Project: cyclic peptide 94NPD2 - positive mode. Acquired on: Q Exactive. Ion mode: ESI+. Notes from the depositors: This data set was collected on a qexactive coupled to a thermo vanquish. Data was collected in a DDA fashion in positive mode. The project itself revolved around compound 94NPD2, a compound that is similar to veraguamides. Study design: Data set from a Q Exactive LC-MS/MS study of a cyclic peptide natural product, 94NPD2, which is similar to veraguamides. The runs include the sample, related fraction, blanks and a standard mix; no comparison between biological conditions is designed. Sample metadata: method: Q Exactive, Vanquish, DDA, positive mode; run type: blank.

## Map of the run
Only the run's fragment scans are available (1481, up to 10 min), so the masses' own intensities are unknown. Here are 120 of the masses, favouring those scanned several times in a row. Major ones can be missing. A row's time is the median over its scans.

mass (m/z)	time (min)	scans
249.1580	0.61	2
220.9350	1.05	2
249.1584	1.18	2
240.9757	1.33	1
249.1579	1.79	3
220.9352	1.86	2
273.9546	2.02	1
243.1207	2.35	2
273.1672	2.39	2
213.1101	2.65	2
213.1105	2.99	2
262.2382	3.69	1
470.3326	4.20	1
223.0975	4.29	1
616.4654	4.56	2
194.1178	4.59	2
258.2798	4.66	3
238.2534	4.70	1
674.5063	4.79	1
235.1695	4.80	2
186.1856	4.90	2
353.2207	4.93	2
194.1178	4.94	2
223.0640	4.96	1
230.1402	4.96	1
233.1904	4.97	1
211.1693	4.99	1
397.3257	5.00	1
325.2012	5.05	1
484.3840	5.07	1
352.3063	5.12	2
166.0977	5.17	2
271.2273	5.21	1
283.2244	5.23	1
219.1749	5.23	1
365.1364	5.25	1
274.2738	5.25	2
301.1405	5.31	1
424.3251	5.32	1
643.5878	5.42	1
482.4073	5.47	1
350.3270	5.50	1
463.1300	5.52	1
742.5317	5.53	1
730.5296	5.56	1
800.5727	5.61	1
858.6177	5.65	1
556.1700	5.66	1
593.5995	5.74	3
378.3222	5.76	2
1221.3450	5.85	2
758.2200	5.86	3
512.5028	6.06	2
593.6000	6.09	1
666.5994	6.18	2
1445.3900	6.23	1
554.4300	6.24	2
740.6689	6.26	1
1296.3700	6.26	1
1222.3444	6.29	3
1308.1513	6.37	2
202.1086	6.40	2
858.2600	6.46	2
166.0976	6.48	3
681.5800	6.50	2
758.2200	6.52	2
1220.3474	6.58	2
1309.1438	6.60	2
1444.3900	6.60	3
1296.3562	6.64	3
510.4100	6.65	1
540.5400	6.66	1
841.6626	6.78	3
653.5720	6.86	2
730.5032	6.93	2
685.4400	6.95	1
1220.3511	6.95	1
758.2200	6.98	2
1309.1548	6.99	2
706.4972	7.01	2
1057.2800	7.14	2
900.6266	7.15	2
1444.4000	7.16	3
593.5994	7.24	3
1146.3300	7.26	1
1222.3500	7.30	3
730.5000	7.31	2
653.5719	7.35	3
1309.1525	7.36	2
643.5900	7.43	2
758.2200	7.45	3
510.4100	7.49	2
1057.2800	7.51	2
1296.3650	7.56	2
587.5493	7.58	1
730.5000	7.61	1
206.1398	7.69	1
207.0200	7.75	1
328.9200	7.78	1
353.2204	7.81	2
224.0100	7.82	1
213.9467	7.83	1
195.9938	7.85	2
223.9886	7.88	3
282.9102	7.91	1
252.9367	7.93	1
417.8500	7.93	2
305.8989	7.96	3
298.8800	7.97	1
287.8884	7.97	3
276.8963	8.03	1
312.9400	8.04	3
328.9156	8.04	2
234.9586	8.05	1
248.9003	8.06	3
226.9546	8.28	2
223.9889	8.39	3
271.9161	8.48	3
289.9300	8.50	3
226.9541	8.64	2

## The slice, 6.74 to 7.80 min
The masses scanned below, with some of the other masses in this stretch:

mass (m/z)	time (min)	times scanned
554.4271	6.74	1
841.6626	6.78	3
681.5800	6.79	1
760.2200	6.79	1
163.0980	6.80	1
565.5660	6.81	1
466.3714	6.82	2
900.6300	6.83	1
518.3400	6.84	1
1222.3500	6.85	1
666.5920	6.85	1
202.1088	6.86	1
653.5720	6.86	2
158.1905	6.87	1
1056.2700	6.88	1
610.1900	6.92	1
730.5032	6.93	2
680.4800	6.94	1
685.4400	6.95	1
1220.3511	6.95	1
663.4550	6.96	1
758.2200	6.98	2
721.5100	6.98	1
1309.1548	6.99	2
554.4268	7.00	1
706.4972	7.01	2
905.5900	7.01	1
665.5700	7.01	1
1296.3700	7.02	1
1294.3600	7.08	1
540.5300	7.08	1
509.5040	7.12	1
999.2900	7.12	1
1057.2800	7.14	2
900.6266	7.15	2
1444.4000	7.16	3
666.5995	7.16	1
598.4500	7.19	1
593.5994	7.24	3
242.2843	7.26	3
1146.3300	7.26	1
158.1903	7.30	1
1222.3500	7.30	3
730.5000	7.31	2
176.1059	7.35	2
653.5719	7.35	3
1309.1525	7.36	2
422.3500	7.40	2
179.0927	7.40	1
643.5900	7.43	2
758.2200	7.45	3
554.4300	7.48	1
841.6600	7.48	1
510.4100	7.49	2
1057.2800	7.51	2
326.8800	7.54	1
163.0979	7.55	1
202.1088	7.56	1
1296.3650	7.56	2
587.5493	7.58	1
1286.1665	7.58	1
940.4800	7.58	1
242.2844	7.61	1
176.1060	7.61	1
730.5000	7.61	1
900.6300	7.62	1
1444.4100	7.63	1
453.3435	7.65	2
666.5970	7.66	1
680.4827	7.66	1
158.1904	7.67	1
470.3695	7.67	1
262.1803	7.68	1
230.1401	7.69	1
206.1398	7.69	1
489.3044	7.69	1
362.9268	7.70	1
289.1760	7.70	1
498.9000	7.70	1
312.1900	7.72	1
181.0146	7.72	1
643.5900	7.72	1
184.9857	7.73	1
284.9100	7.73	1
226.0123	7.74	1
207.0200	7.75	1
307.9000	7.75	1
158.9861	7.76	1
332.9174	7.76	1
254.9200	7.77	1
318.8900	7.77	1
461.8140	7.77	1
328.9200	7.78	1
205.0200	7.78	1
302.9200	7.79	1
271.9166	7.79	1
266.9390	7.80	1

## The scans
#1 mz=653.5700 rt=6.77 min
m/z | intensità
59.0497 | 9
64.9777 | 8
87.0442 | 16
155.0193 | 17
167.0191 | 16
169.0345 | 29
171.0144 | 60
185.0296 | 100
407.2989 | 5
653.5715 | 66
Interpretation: Fragments with one fitting formula: 87.0442 C4H7O2+, 59.0497 C3H7O+. No confident formula. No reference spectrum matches.

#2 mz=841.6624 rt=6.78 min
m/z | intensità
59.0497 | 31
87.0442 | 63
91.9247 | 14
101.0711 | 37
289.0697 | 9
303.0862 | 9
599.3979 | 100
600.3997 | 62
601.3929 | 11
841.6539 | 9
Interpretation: Fragments with one fitting formula: 101.0711 C4H9N2O+, 87.0442 C4H7O2+, 59.0497 C3H7O+. No confident formula. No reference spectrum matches.

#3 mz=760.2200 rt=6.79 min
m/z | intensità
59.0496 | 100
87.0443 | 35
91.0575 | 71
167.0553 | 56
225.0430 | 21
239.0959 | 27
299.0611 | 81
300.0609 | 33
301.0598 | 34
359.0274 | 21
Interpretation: Fragments with one fitting formula: 87.0443 C4H7O2+, 59.0496 C3H7O+. No confident formula. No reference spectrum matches.

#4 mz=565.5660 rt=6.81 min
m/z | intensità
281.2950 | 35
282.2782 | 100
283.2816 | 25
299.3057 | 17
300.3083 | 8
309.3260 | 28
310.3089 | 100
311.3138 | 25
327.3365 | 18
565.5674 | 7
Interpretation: Likely N-[2-(hexadecanoylamino)ethyl]octadecanamide, CCCCCCCCCCCCCCCCCC(=O)NCCNC(=O)CCCCCCCCCCCCCCC or a close isomer (C36H72N2O2, [M+H]+).
Assigned peaks:
  565.5674 precursor
  327.3365 C20H43N2O+
  310.3089 C20H40NO+
  309.3260 C20H41N2+
  299.3057 C18H39N2O+
  282.2782 C18H36NO+
  281.2950 C18H37N2+

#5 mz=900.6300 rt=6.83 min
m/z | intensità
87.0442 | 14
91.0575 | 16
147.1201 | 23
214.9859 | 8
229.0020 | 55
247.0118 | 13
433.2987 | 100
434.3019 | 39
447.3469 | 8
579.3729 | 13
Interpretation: Fragments with one fitting formula: 87.0442 C4H7O2+. No confident formula. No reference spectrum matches.

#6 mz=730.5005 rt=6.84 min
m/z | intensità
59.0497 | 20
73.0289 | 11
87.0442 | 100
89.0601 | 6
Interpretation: Fragments with one fitting formula: 89.0601 C4H9O2+, 87.0442 C4H7O2+, 73.0289 C3H5O2+, 59.0497 C3H7O+. Tentative formulas, best first: C39H73NO9P+, score 0.28. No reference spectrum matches.

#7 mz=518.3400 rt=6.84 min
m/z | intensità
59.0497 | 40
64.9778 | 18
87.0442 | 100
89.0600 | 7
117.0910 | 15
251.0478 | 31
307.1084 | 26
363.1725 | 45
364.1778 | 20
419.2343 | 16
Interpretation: Fragments with one fitting formula: 89.0600 C4H9O2+, 87.0442 C4H7O2+, 59.0497 C3H7O+. Tentative formulas, best first: C30H49NO4P+, score 0.09. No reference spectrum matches.

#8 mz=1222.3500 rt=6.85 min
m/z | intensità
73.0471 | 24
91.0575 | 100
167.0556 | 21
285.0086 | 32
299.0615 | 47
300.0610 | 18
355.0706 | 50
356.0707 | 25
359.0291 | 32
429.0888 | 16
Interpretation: Likely siloxane background ion.

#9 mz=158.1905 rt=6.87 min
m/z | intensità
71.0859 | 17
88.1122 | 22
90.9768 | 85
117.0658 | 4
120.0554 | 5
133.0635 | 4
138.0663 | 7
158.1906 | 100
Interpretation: Ion C10H24N+, likely [M+H]+ of C10H23N; structure open.

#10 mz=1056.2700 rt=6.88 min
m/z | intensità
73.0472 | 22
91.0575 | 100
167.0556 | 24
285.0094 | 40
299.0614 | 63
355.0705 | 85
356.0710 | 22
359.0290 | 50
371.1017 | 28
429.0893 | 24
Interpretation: Likely siloxane background ion.

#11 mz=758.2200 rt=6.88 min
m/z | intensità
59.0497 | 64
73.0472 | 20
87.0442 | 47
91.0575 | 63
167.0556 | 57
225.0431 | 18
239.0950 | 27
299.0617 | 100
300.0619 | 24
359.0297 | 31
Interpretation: Likely siloxane background ion.

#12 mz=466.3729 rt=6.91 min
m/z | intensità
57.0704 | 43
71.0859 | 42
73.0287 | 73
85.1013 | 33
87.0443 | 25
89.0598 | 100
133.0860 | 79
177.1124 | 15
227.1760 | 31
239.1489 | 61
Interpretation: Ion C24H52NO7+, likely [M+NH4]+ of C24H48O7; structure open.
Assigned peaks:
  239.1489 C10H23O6+
  87.0443 C4H7O2+
  85.1013 C6H13+
  73.0287 C3H5O2+
  71.0859 C5H11+
  57.0704 C4H9+
Ranked candidates for C24H48O7 [M+NH4]+:
  CCCCCCCCCCCCCC(=O)OCCOCCOCCOCCOCCO 0.07
  CCCCCCCCCCCCCOCCOCCOCCOCCOCCOC=O (in silico) 0.07
  CCCCCCCCCCCCOCCOCCOCCOCCOCCOC(C)=O 0.04
  not listed 0.82

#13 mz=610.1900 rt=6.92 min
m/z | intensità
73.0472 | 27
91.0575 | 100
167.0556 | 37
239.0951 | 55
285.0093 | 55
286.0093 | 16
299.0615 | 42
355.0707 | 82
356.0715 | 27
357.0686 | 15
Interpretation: Likely siloxane background ion.

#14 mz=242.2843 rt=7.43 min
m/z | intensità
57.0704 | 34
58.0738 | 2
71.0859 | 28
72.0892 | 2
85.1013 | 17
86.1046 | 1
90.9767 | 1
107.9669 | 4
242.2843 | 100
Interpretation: The ion is C16H36N+.
Assigned peaks:
  242.2843 precursor
  85.1013 C6H13+
  71.0859 C5H11+
  57.0704 C4H9+

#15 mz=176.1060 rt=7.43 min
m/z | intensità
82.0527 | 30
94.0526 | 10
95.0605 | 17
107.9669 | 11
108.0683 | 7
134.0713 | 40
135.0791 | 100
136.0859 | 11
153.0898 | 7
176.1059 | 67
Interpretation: The ion is C9H15NNaO+. Another ion of the same compound would help confirm this.

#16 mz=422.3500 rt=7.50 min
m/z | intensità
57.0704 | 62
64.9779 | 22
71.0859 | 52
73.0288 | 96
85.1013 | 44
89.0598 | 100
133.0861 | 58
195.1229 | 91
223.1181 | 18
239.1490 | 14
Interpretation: Ion C22H48NO6+, likely [M+NH4]+ of C22H44O6; structure open.
Assigned peaks:
  239.1490 C10H23O6+
  223.1181 C9H19O6+
  195.1229 C8H19O5+
  85.1013 C6H13+
  73.0288 C3H5O2+
  71.0859 C5H11+
  57.0704 C4H9+
Ranked candidates for C22H44O6 [M+NH4]+:
  CCCCCCCCCCCCCOCCOCCOCCOCCOC=O (in silico) 0.20
  not listed 0.80

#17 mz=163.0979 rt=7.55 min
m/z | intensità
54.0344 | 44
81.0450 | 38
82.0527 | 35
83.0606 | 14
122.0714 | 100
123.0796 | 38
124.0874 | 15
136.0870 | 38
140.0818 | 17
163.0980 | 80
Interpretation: The ion is C8H11N4+.
Assigned peaks:
  163.0980 precursor
  136.0870 C7H10N3+
  124.0874 C6H10N3+
  122.0714 C6H8N3+
  83.0606 C4H7N2+
  81.0450 C4H5N2+
  54.0344 C3H4N+

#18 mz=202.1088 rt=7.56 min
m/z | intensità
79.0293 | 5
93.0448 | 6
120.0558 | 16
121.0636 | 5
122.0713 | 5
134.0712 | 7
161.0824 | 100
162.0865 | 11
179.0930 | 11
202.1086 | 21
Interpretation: The ion is C10H12N5+.
Assigned peaks:
  202.1086 precursor
  161.0824 C8H9N4+
  134.0712 C7H8N3+
  122.0713 C6H8N3+
  120.0558 C6H6N3+
  93.0448 C5H5N2+
  79.0293 C4H3N2+

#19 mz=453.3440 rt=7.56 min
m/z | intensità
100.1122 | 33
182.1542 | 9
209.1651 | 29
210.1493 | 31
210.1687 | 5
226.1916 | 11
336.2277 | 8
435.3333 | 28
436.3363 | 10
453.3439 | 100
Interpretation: The ion is C24H45N4O4+. Class: Lactams.
Assigned peaks:
  453.3439 precursor
  435.3333 C24H43N4O3+
  336.2277 C18H30N3O3+
  226.1916 C12H24N3O+
  210.1493 C12H20NO2+
  209.1651 C12H21N2O+
  182.1542 C11H20NO+
  100.1122 C6H14N+

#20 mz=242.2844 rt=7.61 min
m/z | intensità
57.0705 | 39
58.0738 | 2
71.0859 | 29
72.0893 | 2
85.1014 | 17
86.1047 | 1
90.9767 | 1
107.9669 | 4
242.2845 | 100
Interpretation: The ion is C16H36N+. Class: Organonitrogen compounds.
Assigned peaks:
  242.2845 precursor
  85.1014 C6H13+
  71.0859 C5H11+
  57.0705 C4H9+

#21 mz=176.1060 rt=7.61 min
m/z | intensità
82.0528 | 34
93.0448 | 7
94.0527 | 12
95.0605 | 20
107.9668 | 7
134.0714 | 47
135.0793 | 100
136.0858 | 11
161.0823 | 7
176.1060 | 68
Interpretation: The ion is C9H15NNaO+. Another ion of the same compound would help confirm this.

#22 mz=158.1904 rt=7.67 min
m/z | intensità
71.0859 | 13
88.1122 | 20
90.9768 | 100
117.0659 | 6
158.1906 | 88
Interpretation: Ion C10H24N+, likely [M+H]+ of C10H23N; structure open.

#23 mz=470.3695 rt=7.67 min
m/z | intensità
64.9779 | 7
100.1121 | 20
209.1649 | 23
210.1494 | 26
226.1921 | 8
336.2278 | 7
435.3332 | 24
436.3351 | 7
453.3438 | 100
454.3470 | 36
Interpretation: [M+NH4]+ of C24H44N4O4; a weak lead is O=C1CCCCC(=O)NCCCCCCNC(=O)CCCCC(=O)NCCCCCCN1 or something close to it.
Assigned peaks:
  453.3438 C24H45N4O4+
  435.3332 C24H43N4O3+
  226.1921 C12H24N3O+
  210.1494 C12H20NO2+
  209.1649 C12H21N2O+
  100.1121 C6H14N+
Ranked candidates for C24H44N4O4 [M+NH4]+:
  O=C1CCCCC(=O)NCCCCCCNC(=O)CCCCC(=O)NCCCCCCN1 0.47
  not listed 0.53

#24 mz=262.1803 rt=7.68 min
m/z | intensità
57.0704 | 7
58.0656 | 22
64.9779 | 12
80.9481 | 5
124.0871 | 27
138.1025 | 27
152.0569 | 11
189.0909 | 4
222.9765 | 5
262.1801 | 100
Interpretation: Tentative formulas, best first: C16H24NO2+, score 0.68. Top candidate: [M+H]+ of C16H23NO2. Under C16H24NO2+: fragment formulas: 189.0909 C12H13O2+, 58.0656 C3H8N+, 57.0704 C4H9+. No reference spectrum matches.

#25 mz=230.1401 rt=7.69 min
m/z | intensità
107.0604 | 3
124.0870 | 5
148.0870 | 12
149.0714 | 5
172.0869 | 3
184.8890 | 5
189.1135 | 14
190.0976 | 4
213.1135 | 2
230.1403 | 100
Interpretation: Ion formula probably C12H16N5+. Class: Diazines.
Assigned peaks:
  230.1403 precursor
  213.1135 C12H13N4+
  189.1135 C10H13N4+
  172.0869 C10H10N3+
  148.0870 C8H10N3+
  124.0870 C6H10N3+
  107.0604 C6H7N2+

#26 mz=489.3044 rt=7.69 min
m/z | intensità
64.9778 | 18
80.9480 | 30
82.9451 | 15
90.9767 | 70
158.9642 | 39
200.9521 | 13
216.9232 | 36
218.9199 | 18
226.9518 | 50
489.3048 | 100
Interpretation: The ion is C24H42N4NaO5+. Another ion of the same compound would help confirm this. Much of the strong signal is not assigned to this ion.

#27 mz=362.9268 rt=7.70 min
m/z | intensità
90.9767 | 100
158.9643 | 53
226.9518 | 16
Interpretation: Likely salt cluster ion.

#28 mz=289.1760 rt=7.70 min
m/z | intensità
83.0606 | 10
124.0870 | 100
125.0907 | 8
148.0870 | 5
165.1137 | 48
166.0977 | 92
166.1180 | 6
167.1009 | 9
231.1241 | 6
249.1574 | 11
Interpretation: Tentative formulas, best first: C13H25N2O5+, score 0.29. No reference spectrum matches. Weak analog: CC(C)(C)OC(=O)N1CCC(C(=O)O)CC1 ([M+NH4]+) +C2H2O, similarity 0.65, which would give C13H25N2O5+.

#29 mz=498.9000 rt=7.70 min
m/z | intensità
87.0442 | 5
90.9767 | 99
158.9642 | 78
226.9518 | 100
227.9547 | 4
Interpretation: Likely salt cluster ion.

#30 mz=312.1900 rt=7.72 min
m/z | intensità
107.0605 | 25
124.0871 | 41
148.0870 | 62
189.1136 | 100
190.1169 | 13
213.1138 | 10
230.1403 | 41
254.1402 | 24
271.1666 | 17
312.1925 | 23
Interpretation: Tentative formulas, best first: C15H26N3O4+, score 0.44. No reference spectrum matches.

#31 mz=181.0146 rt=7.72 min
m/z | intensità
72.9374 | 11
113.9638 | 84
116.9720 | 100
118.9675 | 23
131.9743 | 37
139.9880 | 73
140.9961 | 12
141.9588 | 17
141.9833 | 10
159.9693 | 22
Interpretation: Likely inorganic or metal-containing ion.

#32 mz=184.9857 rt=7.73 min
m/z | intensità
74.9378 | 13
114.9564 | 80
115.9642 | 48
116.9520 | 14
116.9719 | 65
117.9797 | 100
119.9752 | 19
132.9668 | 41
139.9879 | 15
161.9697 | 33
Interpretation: Likely inorganic or metal-containing ion.

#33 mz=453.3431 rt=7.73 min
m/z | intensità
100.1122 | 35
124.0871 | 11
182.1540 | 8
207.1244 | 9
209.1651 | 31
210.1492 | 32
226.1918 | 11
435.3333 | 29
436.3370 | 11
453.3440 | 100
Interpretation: The ion is C24H45N4O4+.
Assigned peaks:
  453.3440 precursor
  435.3333 C24H43N4O3+
  226.1918 C12H24N3O+
  210.1492 C12H20NO2+
  209.1651 C12H21N2O+
  207.1244 C10H15N4O+
  182.1540 C11H20NO+
  124.0871 C6H10N3+
  100.1122 C6H14N+

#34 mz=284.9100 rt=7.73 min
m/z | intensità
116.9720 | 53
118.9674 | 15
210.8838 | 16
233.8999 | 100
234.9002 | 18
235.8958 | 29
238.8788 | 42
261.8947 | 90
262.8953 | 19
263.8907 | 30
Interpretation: Likely inorganic or metal-containing ion.

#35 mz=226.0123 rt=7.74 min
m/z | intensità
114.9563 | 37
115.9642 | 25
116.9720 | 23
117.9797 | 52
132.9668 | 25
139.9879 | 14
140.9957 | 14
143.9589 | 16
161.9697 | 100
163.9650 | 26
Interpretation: Likely inorganic or metal-containing ion.

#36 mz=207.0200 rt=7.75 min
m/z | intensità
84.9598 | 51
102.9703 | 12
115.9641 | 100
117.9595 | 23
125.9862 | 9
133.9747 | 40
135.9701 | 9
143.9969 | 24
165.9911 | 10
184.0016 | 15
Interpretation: Likely inorganic or metal-containing ion.

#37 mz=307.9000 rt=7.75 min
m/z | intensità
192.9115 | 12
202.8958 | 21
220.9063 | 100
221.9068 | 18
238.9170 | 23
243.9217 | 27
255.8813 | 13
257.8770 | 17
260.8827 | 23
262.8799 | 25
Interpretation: Likely inorganic or metal-containing ion.

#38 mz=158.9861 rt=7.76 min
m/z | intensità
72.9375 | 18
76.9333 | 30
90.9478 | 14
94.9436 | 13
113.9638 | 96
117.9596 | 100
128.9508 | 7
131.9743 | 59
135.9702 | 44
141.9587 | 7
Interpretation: Likely inorganic or metal-containing ion.

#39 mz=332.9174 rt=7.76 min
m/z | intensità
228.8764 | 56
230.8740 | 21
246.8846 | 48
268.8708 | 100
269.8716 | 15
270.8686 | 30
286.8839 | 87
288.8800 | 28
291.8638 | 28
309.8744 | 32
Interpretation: Likely inorganic or metal-containing ion.

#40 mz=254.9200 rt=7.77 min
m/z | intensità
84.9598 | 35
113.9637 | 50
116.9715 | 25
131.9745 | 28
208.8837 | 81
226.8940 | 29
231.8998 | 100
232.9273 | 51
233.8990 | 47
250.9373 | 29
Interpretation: Likely inorganic or metal-containing ion.

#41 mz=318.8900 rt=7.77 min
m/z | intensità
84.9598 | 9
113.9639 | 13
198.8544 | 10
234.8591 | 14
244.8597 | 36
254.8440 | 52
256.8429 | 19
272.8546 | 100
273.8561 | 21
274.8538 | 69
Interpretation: Likely inorganic or metal-containing ion.

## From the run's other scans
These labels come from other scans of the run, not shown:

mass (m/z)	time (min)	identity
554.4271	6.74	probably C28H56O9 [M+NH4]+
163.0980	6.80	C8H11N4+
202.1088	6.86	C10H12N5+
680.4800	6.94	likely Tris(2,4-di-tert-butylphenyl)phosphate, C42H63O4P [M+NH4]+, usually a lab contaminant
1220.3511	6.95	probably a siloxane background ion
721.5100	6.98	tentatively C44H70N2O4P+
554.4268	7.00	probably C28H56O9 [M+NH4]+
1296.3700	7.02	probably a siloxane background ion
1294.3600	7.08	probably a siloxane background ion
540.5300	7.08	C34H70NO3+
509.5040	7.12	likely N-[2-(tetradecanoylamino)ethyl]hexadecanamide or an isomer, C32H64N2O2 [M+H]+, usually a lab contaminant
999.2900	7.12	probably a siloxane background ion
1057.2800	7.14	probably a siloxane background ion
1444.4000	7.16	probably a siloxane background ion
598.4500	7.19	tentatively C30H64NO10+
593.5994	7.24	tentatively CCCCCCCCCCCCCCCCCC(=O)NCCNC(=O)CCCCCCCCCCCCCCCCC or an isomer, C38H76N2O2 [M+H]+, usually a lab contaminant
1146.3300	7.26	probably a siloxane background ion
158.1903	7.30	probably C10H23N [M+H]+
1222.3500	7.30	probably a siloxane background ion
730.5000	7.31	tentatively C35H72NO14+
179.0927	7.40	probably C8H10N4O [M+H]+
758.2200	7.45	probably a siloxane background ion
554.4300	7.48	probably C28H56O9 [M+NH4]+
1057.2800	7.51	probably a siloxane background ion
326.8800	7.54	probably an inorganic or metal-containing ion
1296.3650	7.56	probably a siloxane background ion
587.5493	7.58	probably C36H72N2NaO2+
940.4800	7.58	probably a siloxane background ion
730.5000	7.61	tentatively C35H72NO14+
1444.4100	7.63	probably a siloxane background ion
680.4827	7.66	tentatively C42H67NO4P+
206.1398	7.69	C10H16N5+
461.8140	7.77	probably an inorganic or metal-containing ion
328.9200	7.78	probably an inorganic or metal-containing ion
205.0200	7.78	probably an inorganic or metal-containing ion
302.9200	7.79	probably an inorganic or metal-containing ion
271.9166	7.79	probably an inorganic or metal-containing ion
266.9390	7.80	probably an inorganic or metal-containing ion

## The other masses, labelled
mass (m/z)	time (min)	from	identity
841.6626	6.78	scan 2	unknown
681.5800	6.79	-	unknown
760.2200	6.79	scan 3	unknown
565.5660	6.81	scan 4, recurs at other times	likely N-[2-(hexadecanoylamino)ethyl]octadecanamide or an isomer, C36H72N2O2 [M+H]+, usually a lab contaminant (perhaps background, or a peak's tail)
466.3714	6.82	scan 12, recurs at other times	probably C24H48O7 [M+NH4]+ (perhaps background, or a peak's tail)
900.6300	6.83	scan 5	unknown
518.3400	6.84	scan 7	unknown
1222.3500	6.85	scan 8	probably a siloxane background ion
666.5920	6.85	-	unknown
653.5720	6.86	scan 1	unknown
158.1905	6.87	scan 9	probably C10H23N [M+H]+
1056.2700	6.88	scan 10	probably a siloxane background ion
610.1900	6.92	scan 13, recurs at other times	probably a siloxane background ion (perhaps background, or a peak's tail)
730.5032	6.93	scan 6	unknown
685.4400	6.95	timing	probably [M+Na]+ of the molecule that gives 680.4800 (likely Tris(2,4-di-tert-butylphenyl)phosphate), usually a lab contaminant
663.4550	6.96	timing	probably [M+H]+ of the molecule that gives 680.4800 (likely Tris(2,4-di-tert-butylphenyl)phosphate), usually a lab contaminant
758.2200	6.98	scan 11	probably a siloxane background ion
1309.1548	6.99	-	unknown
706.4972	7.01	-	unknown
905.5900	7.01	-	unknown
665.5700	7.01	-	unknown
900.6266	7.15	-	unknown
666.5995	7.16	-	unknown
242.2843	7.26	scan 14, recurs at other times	C16H36N+ (perhaps background, or a peak's tail)
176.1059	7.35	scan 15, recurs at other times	probably C9H15NNaO+ (perhaps background, or a peak's tail)
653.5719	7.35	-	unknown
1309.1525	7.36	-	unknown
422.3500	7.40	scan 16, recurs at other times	probably C22H44O6 [M+NH4]+ (perhaps background, or a peak's tail)
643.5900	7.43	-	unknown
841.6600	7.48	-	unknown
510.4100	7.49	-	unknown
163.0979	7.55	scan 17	C8H11N4+
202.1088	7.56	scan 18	C10H12N5+
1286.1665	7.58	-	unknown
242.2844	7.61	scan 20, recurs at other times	C16H36N+ (perhaps background, or a peak's tail)
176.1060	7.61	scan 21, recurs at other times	probably C9H15NNaO+ (perhaps background, or a peak's tail)
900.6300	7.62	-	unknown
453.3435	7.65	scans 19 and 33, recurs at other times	C24H45N4O4+ (perhaps background, or a peak's tail)
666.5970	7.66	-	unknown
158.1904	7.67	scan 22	probably C10H23N [M+H]+
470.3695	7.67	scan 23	tentatively O=C1CCCCC(=O)NCCCCCCNC(=O)CCCCC(=O)NCCCCCCN1 or an isomer, C24H44N4O4 [M+NH4]+, usually a lab contaminant
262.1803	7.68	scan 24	unknown
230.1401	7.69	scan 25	tentatively C12H16N5+
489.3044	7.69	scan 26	probably C24H42N4NaO5+ (the spectrum may be mixed)
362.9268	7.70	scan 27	probably a salt cluster ion
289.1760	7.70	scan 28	unknown
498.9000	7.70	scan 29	probably a salt cluster ion
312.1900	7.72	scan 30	unknown
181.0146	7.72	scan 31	probably an inorganic or metal-containing ion
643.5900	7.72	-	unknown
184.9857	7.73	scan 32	probably an inorganic or metal-containing ion
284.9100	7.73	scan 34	probably an inorganic or metal-containing ion
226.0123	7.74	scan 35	probably an inorganic or metal-containing ion
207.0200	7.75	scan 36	probably an inorganic or metal-containing ion
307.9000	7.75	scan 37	probably an inorganic or metal-containing ion
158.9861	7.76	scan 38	probably an inorganic or metal-containing ion
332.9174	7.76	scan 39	probably an inorganic or metal-containing ion
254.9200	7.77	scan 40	probably an inorganic or metal-containing ion
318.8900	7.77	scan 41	probably an inorganic or metal-containing ion

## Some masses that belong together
- At 6.94 min, 3 masses probably come from one molecule, likely Tris(2,4-di-tert-butylphenyl)phosphate (C42H63O4P), usually a lab contaminant: 680.4800 [M+NH4]+, 663.4550 [M+H]+ and 685.4400 [M+Na]+.